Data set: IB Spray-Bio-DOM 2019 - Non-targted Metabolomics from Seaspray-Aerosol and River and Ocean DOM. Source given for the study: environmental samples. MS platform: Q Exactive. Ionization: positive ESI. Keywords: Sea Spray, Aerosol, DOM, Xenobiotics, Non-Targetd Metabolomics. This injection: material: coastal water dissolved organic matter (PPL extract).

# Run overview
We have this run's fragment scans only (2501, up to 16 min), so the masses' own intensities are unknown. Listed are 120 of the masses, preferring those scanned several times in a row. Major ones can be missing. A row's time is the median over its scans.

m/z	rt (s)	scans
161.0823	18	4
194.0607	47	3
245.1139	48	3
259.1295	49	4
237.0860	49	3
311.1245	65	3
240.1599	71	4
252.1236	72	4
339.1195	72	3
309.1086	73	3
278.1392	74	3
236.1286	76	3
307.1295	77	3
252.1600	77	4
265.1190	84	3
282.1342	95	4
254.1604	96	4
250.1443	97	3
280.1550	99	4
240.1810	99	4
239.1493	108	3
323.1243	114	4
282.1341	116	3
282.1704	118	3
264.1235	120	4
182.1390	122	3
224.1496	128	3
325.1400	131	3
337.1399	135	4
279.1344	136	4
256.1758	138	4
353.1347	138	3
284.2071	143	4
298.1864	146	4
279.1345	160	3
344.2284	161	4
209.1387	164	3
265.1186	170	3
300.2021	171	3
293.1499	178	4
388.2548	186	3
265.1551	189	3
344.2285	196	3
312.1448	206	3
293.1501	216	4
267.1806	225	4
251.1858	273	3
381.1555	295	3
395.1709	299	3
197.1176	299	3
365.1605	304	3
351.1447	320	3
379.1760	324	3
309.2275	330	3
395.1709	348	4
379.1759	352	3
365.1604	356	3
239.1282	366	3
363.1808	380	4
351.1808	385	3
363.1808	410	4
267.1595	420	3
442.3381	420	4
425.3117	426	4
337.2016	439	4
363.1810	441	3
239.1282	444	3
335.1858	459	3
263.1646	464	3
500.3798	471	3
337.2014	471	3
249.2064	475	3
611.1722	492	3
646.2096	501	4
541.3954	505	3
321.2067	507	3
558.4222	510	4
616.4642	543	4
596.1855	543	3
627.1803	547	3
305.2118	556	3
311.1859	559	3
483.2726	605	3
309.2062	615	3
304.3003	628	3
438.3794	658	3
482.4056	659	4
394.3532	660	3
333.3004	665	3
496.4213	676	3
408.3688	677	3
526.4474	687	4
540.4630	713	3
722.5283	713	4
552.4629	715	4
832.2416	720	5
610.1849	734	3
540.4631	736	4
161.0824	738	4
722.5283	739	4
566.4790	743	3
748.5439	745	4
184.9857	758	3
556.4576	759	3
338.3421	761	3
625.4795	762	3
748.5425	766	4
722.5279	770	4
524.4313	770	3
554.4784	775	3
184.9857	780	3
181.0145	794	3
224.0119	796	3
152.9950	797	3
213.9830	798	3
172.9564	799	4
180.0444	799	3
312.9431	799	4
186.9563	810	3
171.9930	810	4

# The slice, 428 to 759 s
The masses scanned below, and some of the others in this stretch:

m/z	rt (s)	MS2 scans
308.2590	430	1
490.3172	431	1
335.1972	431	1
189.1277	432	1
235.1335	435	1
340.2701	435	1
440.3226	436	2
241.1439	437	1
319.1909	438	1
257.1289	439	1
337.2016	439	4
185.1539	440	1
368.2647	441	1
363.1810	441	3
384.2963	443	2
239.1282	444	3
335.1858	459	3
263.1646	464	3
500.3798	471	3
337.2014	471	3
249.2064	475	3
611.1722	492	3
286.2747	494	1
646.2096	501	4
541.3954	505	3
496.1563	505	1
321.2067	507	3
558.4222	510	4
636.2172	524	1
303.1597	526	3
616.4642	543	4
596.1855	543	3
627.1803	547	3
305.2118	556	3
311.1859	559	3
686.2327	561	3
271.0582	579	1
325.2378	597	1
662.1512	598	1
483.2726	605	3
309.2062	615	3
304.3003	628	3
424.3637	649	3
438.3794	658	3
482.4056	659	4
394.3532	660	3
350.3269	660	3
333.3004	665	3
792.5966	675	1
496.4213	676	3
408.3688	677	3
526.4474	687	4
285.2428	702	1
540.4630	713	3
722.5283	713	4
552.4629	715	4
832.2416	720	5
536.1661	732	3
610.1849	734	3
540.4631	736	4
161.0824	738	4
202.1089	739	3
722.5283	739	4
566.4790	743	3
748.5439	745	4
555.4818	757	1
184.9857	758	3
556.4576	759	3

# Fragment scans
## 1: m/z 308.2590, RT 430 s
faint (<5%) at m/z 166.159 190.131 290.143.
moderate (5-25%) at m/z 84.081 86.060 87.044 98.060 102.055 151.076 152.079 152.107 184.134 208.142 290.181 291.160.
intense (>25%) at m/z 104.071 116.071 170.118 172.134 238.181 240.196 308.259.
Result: Composition C19H34NO2+; not identified further. Confidence 1.00.
Fragment ions: 308.259 = C19H34NO2+ (precursor) | 240.196 = C14H26NO2+ (loss of C5H8) | 238.181 = C14H24NO2+ (loss of C5H10) | 184.134 = C10H18NO2+ | 172.134 = C9H18NO2+ | 170.118 = C9H16NO2+ | 166.159 = C11H20N+ | 152.107 = C9H14NO+ | 151.076 = C9H11O2+ | 116.071 = C5H10NO2+ | 104.071 = C4H10NO2+ | 102.055 = C4H8NO2+ | 98.060 = C5H8NO+ | 87.044 = C4H7O2+ | 86.060 = C4H8NO+ | 84.081 = C5H10N+

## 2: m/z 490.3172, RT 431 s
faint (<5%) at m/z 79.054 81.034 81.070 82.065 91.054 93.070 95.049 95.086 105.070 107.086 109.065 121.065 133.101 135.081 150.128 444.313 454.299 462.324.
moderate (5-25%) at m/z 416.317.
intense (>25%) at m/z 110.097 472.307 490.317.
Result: Composition C28H44NO6+; not identified further. Confidence 1.00.
Fragment ions: 490.317 = C28H44NO6+ (precursor) | 472.307 = C28H42NO5+ (loss of H2O) | 416.317 = C26H42NO3+ (loss of C2H2O3) | 110.097 = C7H12N+ | 93.070 = C7H9+

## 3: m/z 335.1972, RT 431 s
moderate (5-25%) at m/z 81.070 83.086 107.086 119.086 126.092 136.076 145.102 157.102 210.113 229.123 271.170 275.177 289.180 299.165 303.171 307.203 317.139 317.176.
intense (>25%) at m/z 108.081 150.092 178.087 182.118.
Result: Composition C18H27N2O4+; not identified further. Confidence 0.94.
Fragment ions: 307.203 = C17H27N2O3+ (loss of CO) | 303.171 = C17H23N2O3+ (loss of CH4O) | 275.177 = C16H23N2O2+ (loss of C2H4O2) | 229.123 = C15H17O2+ | 210.113 = C11H16NO3+ | 182.118 = C10H16NO2+ | 178.087 = C10H12NO2+ | 157.102 = C12H13+ | 150.092 = C9H12NO+ | 145.102 = C11H13+ | 136.076 = C8H10NO+ | 126.092 = C7H12NO+ | 119.086 = C9H11+ | 108.081 = C7H10N+ | 107.086 = C8H11+ | 83.086 = C6H11+ | 81.070 = C6H9+

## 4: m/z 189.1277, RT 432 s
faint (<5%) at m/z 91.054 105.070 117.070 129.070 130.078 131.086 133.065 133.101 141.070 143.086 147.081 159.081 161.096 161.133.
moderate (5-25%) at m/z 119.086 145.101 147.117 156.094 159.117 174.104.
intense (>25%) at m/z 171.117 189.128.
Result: Composition C13H17O+; not identified further. Confidence 1.00.
Fragment ions: 189.128 = C13H17O+ (precursor) | 171.117 = C13H15+ (loss of H2O) | 159.117 = C12H15+ (loss of CH2O) | 156.094 = C12H12+• | 147.117 = C11H15+ (loss of C2H2O) | 147.081 = C10H11O+ (loss of C3H6) | 145.101 = C11H13+ (loss of C2H4O) | 143.086 = C11H11+ (loss of C2H6O) | 119.086 = C9H11+ (loss of C4H6O) | 105.070 = C8H9+ (loss of C5H8O)

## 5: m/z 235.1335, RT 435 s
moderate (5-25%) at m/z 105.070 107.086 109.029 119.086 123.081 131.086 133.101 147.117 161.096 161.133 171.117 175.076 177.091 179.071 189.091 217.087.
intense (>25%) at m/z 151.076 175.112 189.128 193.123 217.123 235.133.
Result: Composition C14H19O3+; not identified further. Confidence 1.00.
Fragment ions: 235.133 = C14H19O3+ (precursor) | 217.123 = C14H17O2+ (loss of H2O) | 193.123 = C12H17O2+ (loss of C2H2O) | 189.128 = C13H17O+ (loss of CH2O2) | 189.091 = C12H13O2+ (loss of C2H6O) | 179.071 = C10H11O3+ (loss of C4H8) | 177.091 = C11H13O2+ (loss of C3H6O) | 175.112 = C12H15O+ (loss of C2H4O2) | 175.076 = C11H11O2+ (loss of C3H8O) | 171.117 = C13H15+ (loss of CH2O2 + H2O) | 161.133 = C12H17+ (loss of C2H2O3) | 161.096 = C11H13O+ (loss of C3H6O2) | 151.076 = C9H11O2+ (loss of C5H8O) | 147.117 = C11H15+ (loss of C3H4O3) | 133.101 = C10H13+ | 131.086 = C10H11+ | 123.081 = C8H11O+ | 119.086 = C9H11+ | 109.029 = C6H5O2+ | 107.086 = C8H11+ | 105.070 = C8H9+

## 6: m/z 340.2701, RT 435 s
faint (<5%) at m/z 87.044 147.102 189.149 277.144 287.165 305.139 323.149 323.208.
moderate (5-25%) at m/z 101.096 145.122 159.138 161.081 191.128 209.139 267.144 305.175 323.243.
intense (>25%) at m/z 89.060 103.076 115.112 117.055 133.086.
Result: Ion C16H38NO6+, likely [M+NH4]+ of C16H34O6; structure open. Confidence 0.94. Class: Organooxygen compounds.
Fragment ions: 323.243 = C16H35O6+ (loss of NH3) | 209.139 = C9H21O5+ | 161.081 = C7H13O4+ | 159.138 = C9H19O2+ | 145.122 = C8H17O2+ | 133.086 = C6H13O3+ | 117.055 = C5H9O3+ | 115.112 = C7H15O+ | 103.076 = C5H11O2+ | 101.096 = C6H13O+ | 89.060 = C4H9O2+

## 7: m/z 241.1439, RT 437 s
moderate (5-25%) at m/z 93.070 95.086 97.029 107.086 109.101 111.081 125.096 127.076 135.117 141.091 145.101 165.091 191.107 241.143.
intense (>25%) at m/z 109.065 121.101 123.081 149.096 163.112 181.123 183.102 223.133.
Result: Composition C13H21O4+; not identified further. Confidence 1.00.
Fragment ions: 241.143 = C13H21O4+ (precursor) | 223.133 = C13H19O3+ (loss of H2O) | 191.107 = C12H15O2+ | 183.102 = C10H15O3+ (loss of C3H6O) | 181.123 = C11H17O2+ (loss of C2H4O2) | 165.091 = C10H13O2+ (loss of C3H8O2) | 163.112 = C11H15O+ (loss of C2H6O3) | 149.096 = C10H13O+ (loss of C3H8O3) | 145.101 = C11H13+ | 141.091 = C8H13O2+ | 135.117 = C10H15+ | 127.076 = C7H11O2+ | 125.096 = C8H13O+ | 123.081 = C8H11O+ | 121.101 = C9H13+ | 111.081 = C7H11O+ | 109.101 = C8H13+ | 109.065 = C7H9O+ | 107.086 = C8H11+ | 97.029 = C5H5O2+ | 95.086 = C7H11+ | 93.070 = C7H9+

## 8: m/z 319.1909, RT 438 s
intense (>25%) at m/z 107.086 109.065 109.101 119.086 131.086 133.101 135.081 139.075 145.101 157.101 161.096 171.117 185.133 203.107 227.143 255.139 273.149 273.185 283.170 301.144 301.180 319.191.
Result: Composition C19H27O4+; not identified further. Confidence 1.00.
Fragment ions: 319.191 = C19H27O4+ (precursor) | 301.180 = C19H25O3+ (loss of H2O) | 283.170 = C19H23O2+ (loss of 2 H2O) | 273.185 = C18H25O2+ (loss of CH2O2) | 273.149 = C17H21O3+ (loss of C2H6O) | 255.139 = C17H19O2+ | 227.143 = C16H19O+ (loss of C3H8O3) | 203.107 = C13H15O2+ | 185.133 = C14H17+ | 171.117 = C13H15+ | 161.096 = C11H13O+ | 157.101 = C12H13+ | 145.101 = C11H13+ | 139.075 = C8H11O2+ | 135.081 = C9H11O+ | 133.101 = C10H13+ | 131.086 = C10H11+ | 119.086 = C9H11+ | 109.101 = C8H13+ | 109.065 = C7H9O+ | 107.086 = C8H11+

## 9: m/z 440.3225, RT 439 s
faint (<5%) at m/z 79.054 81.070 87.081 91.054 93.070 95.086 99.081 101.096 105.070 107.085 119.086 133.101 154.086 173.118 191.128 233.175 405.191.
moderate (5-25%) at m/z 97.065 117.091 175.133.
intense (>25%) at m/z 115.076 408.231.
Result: Ion C21H46NO8+, likely [M+NH4]+ of C21H42O8; structure open. Confidence 0.93.
Fragment ions: 175.133 = C9H19O3+ | 173.118 = C9H17O3+ | 117.091 = C6H13O2+ | 115.076 = C6H11O2+ | 97.065 = C6H9O+

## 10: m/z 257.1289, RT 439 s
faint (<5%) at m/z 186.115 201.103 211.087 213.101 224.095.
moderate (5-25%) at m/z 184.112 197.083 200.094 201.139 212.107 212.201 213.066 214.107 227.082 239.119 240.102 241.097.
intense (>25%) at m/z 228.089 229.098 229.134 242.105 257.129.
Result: Composition C15H17N2O2+; not identified further. Confidence 1.00.
Fragment ions: 257.129 = C15H17N2O2+ (precursor) | 242.105 = C14H14N2O2+• | 241.097 = C14H13N2O2+ (loss of CH4) | 240.102 = C15H14NO2+ (loss of NH3) | 239.119 = C15H15N2O+ (loss of H2O) | 229.134 = C14H17N2O+ (loss of CO) | 229.098 = C13H13N2O2+ (loss of C2H4) | 228.089 = C13H12N2O2+• | 227.082 = C13H11N2O2+ (loss of C2H6) | 213.066 = C12H9N2O2+ (loss of C3H8) | 212.107 = C14H14NO+ (loss of CH3NO) | 211.087 = C13H11N2O+ (loss of C2H6O) | 201.139 = C13H17N2+ (loss of C2O2) | 201.103 = C12H13N2O+ (loss of C3H4O) | 200.094 = C12H12N2O+• | 197.083 = C13H11NO+• | 184.112 = C13H14N+ (loss of C2H3NO2)

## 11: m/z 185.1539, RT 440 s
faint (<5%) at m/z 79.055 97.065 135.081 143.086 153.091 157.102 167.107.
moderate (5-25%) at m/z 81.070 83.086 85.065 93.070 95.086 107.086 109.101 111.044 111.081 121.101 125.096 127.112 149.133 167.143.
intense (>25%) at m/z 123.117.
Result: Composition C11H21O2+; not identified further. Confidence 1.00.
Fragment ions: 167.143 = C11H19O+ (loss of H2O) | 149.133 = C11H17+ (loss of 2 H2O) | 127.112 = C8H15O+ (loss of C3H6O) | 125.096 = C8H13O+ (loss of C3H8O) | 123.117 = C9H15+ (loss of C2H6O2) | 121.101 = C9H13+ | 111.081 = C7H11O+ (loss of C4H10O) | 109.101 = C8H13+ (loss of C3H8O2) | 107.086 = C8H11+ | 97.065 = C6H9O+ (loss of C5H12O) | 95.086 = C7H11+ (loss of C4H10O2) | 93.070 = C7H9+ | 85.065 = C5H9O+ | 83.086 = C6H11+ | 81.070 = C6H9+ | 79.055 = C6H7+

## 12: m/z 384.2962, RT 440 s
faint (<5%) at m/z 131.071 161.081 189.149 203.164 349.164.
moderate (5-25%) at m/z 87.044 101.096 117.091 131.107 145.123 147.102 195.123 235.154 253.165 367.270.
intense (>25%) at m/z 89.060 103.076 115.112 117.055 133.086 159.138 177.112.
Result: Ion C18H42NO7+, likely [M+NH4]+ of C18H38O7; structure open. Confidence 0.98. Class: Organooxygen compounds.
Fragment ions: 367.270 = C18H39O7+ (loss of NH3) | 253.165 = C11H25O6+ | 195.123 = C8H19O5+ | 177.112 = C8H17O4+ | 161.081 = C7H13O4+ | 159.138 = C9H19O2+ | 147.102 = C7H15O3+ | 145.123 = C8H17O2+ | 133.086 = C6H13O3+ | 131.107 = C7H15O2+ | 131.071 = C6H11O3+ | 117.091 = C6H13O2+ | 117.055 = C5H9O3+ | 115.112 = C7H15O+ | 103.076 = C5H11O2+ | 101.096 = C6H13O+ | 89.060 = C4H9O2+ | 87.044 = C4H7O2+

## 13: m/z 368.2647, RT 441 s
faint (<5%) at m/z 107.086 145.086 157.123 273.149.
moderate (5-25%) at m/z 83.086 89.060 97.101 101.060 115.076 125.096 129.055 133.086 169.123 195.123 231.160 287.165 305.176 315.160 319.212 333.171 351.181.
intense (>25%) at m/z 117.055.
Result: Ion C17H38NO7+, likely [M+NH4]+ of C17H34O7; structure open. Confidence 0.99.
Fragment ions: 319.212 = C16H31O6+ | 195.123 = C8H19O5+ | 169.123 = C10H17O2+ | 157.123 = C9H17O2+ | 145.086 = C7H13O3+ | 133.086 = C6H13O3+ | 129.055 = C6H9O3+ | 125.096 = C8H13O+ | 117.055 = C5H9O3+ | 115.076 = C6H11O2+ | 107.086 = C8H11+ | 101.060 = C5H9O2+ | 97.101 = C7H13+ | 89.060 = C4H9O2+ | 83.086 = C6H11+

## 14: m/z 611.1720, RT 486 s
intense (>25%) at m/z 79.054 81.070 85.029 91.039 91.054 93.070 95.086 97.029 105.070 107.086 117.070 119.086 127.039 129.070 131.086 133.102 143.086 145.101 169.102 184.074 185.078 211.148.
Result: Fragments with one fitting formula: 169.102 C13H13+, 145.101 C11H13+, 143.086 C11H11+, 133.102 C10H13+, 131.086 C10H11+, 129.070 C10H9+, 127.039 C6H7O3+, 119.086 C9H11+, 117.070 C9H9+, 107.086 C8H11+, 105.070 C8H9+, 97.029 C5H5O2+, 95.086 C7H11+, 93.070 C7H9+, 91.054 C7H7+, 91.039 C3H7O3+, 85.029 C4H5O2+, 81.070 C6H9+, 79.054 C6H7+. Possible markers: 91.054 (benzyl or tropylium). Formula candidates: C26H31N2O15+, score 0.18. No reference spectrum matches.

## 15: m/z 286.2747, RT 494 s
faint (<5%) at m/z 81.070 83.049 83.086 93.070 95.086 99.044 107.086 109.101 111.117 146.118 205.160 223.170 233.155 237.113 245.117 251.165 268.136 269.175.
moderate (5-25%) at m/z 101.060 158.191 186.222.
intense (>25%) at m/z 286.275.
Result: Ion C17H36NO2+, likely [M]+ of C17H36NO2; structure open. Confidence 0.71.
Fragment ions: 286.275 = C17H36NO2+ (precursor) | 186.222 = C12H28N+ | 158.191 = C10H24N+ | 146.118 = C7H16NO2+ | 111.117 = C8H15+ | 109.101 = C8H13+ | 107.086 = C8H11+ | 101.060 = C5H9O2+ | 99.044 = C5H7O2+ | 95.086 = C7H11+ | 93.070 = C7H9+ | 83.086 = C6H11+ | 83.049 = C5H7O+ | 81.070 = C6H9+
Chance of each structure for C17H36NO2 [M]+: CCCCCCCCCC[N+](C)(C)CCCCC(=O)O (in silico) 14% | none of these 86%

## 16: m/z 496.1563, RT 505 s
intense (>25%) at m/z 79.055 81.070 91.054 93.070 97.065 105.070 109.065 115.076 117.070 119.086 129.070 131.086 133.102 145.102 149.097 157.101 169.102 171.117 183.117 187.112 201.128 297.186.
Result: Fragments with one fitting formula: 171.117 C13H15+, 169.102 C13H13+, 157.101 C12H13+, 149.097 C10H13O+, 145.102 C11H13+, 133.102 C10H13+, 131.086 C10H11+, 129.070 C10H9+, 119.086 C9H11+, 117.070 C9H9+, 115.076 C6H11O2+, 109.065 C7H9O+, 105.070 C8H9+, 97.065 C6H9O+, 93.070 C7H9+, 91.054 C7H7+, 81.070 C6H9+, 79.055 C6H7+. Possible markers: 91.054 (benzyl or tropylium). Formula candidates: C21H26N3O11+, score 0.17. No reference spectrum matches.

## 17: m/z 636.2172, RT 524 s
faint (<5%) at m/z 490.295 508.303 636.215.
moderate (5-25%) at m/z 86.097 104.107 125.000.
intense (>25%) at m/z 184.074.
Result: Fragments with one fitting formula: 104.107 C5H14NO+, 86.097 C5H12N+. Possible markers: 104.107 (choline). No formula scored well. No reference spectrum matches.

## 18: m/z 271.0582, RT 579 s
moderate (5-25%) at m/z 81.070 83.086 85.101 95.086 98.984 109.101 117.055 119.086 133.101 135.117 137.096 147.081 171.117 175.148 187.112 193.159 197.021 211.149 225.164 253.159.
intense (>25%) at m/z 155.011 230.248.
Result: Fragments with one fitting formula: 119.086 C9H11+, 117.055 C5H9O3+, 85.101 C6H13+, 83.086 C6H11+, 81.070 C6H9+. No formula scored well. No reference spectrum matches.

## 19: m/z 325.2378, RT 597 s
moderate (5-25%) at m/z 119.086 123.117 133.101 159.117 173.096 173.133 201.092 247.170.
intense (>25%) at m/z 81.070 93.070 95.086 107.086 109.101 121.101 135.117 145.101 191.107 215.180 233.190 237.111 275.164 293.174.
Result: Composition C19H33O4+; not identified further. Confidence 0.99.
Fragment ions: 247.170 = C16H23O2+ | 233.190 = C16H25O+ (loss of C3H8O3) | 215.180 = C16H23+ | 173.133 = C13H17+ | 173.096 = C12H13O+ | 159.117 = C12H15+ | 145.101 = C11H13+ | 135.117 = C10H15+ | 133.101 = C10H13+ | 123.117 = C9H15+ | 121.101 = C9H13+ | 119.086 = C9H11+ | 109.101 = C8H13+ | 107.086 = C8H11+ | 95.086 = C7H11+ | 93.070 = C7H9+ | 81.070 = C6H9+

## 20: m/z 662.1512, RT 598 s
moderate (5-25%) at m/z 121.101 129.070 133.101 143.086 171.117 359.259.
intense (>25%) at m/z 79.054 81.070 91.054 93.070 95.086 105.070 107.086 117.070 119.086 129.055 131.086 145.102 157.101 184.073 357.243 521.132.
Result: Precursor loses C2H8NO4P to 521.132. Fragments with one fitting formula: 171.117 C13H15+, 157.101 C12H13+, 145.102 C11H13+, 143.086 C11H11+, 133.101 C10H13+, 131.086 C10H11+, 129.070 C10H9+, 129.055 C6H9O3+, 121.101 C9H13+, 119.086 C9H11+, 117.070 C9H9+, 107.086 C8H11+, 105.070 C8H9+, 95.086 C7H11+, 93.070 C7H9+, 91.054 C7H7+, 81.070 C6H9+, 79.054 C6H7+. Possible markers: 91.054 (benzyl or tropylium). No formula scored well. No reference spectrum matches.

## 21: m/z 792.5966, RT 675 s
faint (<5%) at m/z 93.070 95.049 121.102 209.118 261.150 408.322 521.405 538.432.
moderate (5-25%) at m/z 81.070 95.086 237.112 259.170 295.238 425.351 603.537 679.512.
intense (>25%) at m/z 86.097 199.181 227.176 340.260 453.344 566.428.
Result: Ion formula probably C42H78N7O7+. Confidence 0.61.
Fragment ions: 679.512 = C36H67N6O6+ | 566.428 = C30H56N5O5+ | 538.432 = C29H56N5O4+ | 453.344 = C24H45N4O4+ | 408.322 = C23H42N3O3+ | 340.260 = C18H34N3O3+ | 295.238 = C17H31N2O2+ | 259.170 = C17H23O2+ | 237.112 = C13H17O4+ | 227.176 = C12H23N2O2+ | 199.181 = C11H23N2O+ | 95.086 = C7H11+ | 86.097 = C5H12N+ | 81.070 = C6H9+
Chance of each structure for C42H77N7O7 [M+H]+: CC(C)CC1NC(=O)C(CC(C)C)NC(=O)C(CC(C)C)NC(=O)C(CC(C)C)NC(=O)C(CC(C)C)NC(=O)C(CC(C)C)NC(=O)C(CC(C)C)NC1=O (in silico) 14% | none of these 86%

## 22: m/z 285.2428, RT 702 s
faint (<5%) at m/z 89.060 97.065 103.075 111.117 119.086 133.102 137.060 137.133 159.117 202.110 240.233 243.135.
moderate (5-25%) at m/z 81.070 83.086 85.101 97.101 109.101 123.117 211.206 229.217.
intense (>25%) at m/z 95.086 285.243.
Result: A weak lead: MG 14:0, C17H34O4, [M+H-H2O]+. Confidence 0.68.
Fragment ions: 285.243 = C17H33O3+ (precursor) | 229.217 = C14H29O2+ (loss of C3H4O) | 211.206 = C14H27O+ (loss of C3H6O2) | 137.133 = C10H17+ | 133.102 = C10H13+ | 123.117 = C9H15+ | 119.086 = C9H11+ | 111.117 = C8H15+ | 109.101 = C8H13+ | 103.075 = C5H11O2+ | 97.101 = C7H13+ | 97.065 = C6H9O+ | 95.086 = C7H11+ | 85.101 = C6H13+ | 83.086 = C6H11+ | 81.070 = C6H9+

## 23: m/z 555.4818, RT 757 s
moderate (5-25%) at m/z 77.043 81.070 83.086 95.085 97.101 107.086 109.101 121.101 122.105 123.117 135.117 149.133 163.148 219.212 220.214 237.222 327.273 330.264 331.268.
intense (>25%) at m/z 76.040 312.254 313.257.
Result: [M+H]+ of C33H63NO5; a weak lead is CC(C)CCCCCCCCCCCC(=O)OC(CCCCCCCCCCC(C)C)CC(=O)NCC(=O)O or something close to it. What was isolated is the M+1 isotope of that ion. Confidence 0.51.

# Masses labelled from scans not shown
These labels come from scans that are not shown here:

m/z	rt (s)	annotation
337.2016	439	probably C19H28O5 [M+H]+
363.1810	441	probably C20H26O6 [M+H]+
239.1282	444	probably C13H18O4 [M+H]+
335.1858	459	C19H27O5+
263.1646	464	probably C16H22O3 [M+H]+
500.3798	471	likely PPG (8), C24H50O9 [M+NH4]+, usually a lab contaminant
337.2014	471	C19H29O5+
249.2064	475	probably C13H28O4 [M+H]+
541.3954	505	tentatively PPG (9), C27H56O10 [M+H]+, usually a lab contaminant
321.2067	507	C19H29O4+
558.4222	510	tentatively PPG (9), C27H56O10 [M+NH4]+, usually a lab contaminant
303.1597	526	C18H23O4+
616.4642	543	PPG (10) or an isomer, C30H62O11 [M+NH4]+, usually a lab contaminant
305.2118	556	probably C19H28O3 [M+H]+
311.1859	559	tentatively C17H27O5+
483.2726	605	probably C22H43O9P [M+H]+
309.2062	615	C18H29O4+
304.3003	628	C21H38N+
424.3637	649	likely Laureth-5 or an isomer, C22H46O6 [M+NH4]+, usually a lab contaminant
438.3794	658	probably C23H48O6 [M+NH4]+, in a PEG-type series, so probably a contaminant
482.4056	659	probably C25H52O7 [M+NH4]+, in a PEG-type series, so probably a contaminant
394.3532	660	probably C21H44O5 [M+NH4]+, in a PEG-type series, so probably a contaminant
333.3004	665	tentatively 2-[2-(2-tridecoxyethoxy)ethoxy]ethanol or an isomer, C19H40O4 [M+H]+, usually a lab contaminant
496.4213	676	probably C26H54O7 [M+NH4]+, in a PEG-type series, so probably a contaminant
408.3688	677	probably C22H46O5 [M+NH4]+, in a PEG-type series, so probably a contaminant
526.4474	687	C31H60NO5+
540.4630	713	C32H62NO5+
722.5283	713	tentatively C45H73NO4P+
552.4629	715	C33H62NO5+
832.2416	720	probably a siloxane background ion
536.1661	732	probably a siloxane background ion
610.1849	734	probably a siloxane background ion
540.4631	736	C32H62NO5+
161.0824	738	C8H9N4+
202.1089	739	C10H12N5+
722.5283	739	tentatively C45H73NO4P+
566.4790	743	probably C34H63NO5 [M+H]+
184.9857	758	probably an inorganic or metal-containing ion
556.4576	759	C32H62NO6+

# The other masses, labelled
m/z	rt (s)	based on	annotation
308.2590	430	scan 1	C19H34NO2+
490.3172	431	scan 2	C28H44NO6+
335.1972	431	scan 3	C18H27N2O4+
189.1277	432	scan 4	C13H17O+
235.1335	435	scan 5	C14H19O3+
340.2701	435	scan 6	probably C16H34O6 [M+NH4]+, in a PEG-type series, so probably a contaminant
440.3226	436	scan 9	probably C21H42O8 [M+NH4]+
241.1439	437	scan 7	C13H21O4+
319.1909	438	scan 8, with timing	probably [M+H-H2O]+ of the molecule that gives 337.2016 (C19H28O5)
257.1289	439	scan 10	C15H17N2O2+
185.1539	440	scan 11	C11H21O2+
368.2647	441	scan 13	probably C17H34O7 [M+NH4]+, in a PEG-type series, so probably a contaminant
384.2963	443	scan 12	probably C18H38O7 [M+NH4]+, in a PEG-type series, so probably a contaminant
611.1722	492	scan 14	unlabelled
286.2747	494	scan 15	probably C17H36NO2 [M]+
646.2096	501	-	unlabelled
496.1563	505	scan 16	unlabelled
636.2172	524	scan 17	unlabelled
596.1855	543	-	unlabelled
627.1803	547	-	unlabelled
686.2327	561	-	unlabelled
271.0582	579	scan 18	unlabelled
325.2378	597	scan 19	C19H33O4+
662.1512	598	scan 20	unlabelled
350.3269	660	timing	probably [M+NH4]+ of the molecule that gives 333.3004 (tentatively 2-[2-(2-tridecoxyethoxy)ethoxy]ethanol or an isomer), usually a lab contaminant
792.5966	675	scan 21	tentatively C42H78N7O7+
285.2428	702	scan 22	tentatively MG 14:0, C17H34O4 [M+H-H2O]+
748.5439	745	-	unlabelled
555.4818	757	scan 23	perhaps an isotope peak of C33H64NO5+

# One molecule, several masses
- At 439 s, 2 masses probably come from one molecule, C19H28O5: 337.2016 [M+H]+ and 319.1909 [M+H-H2O]+.
- At 665 s, 2 masses probably come from one molecule, tentatively 2-[2-(2-tridecoxyethoxy)ethoxy]ethanol or an isomer (C19H40O4), usually a lab contaminant: 333.3004 [M+H]+ and 350.3269 [M+NH4]+.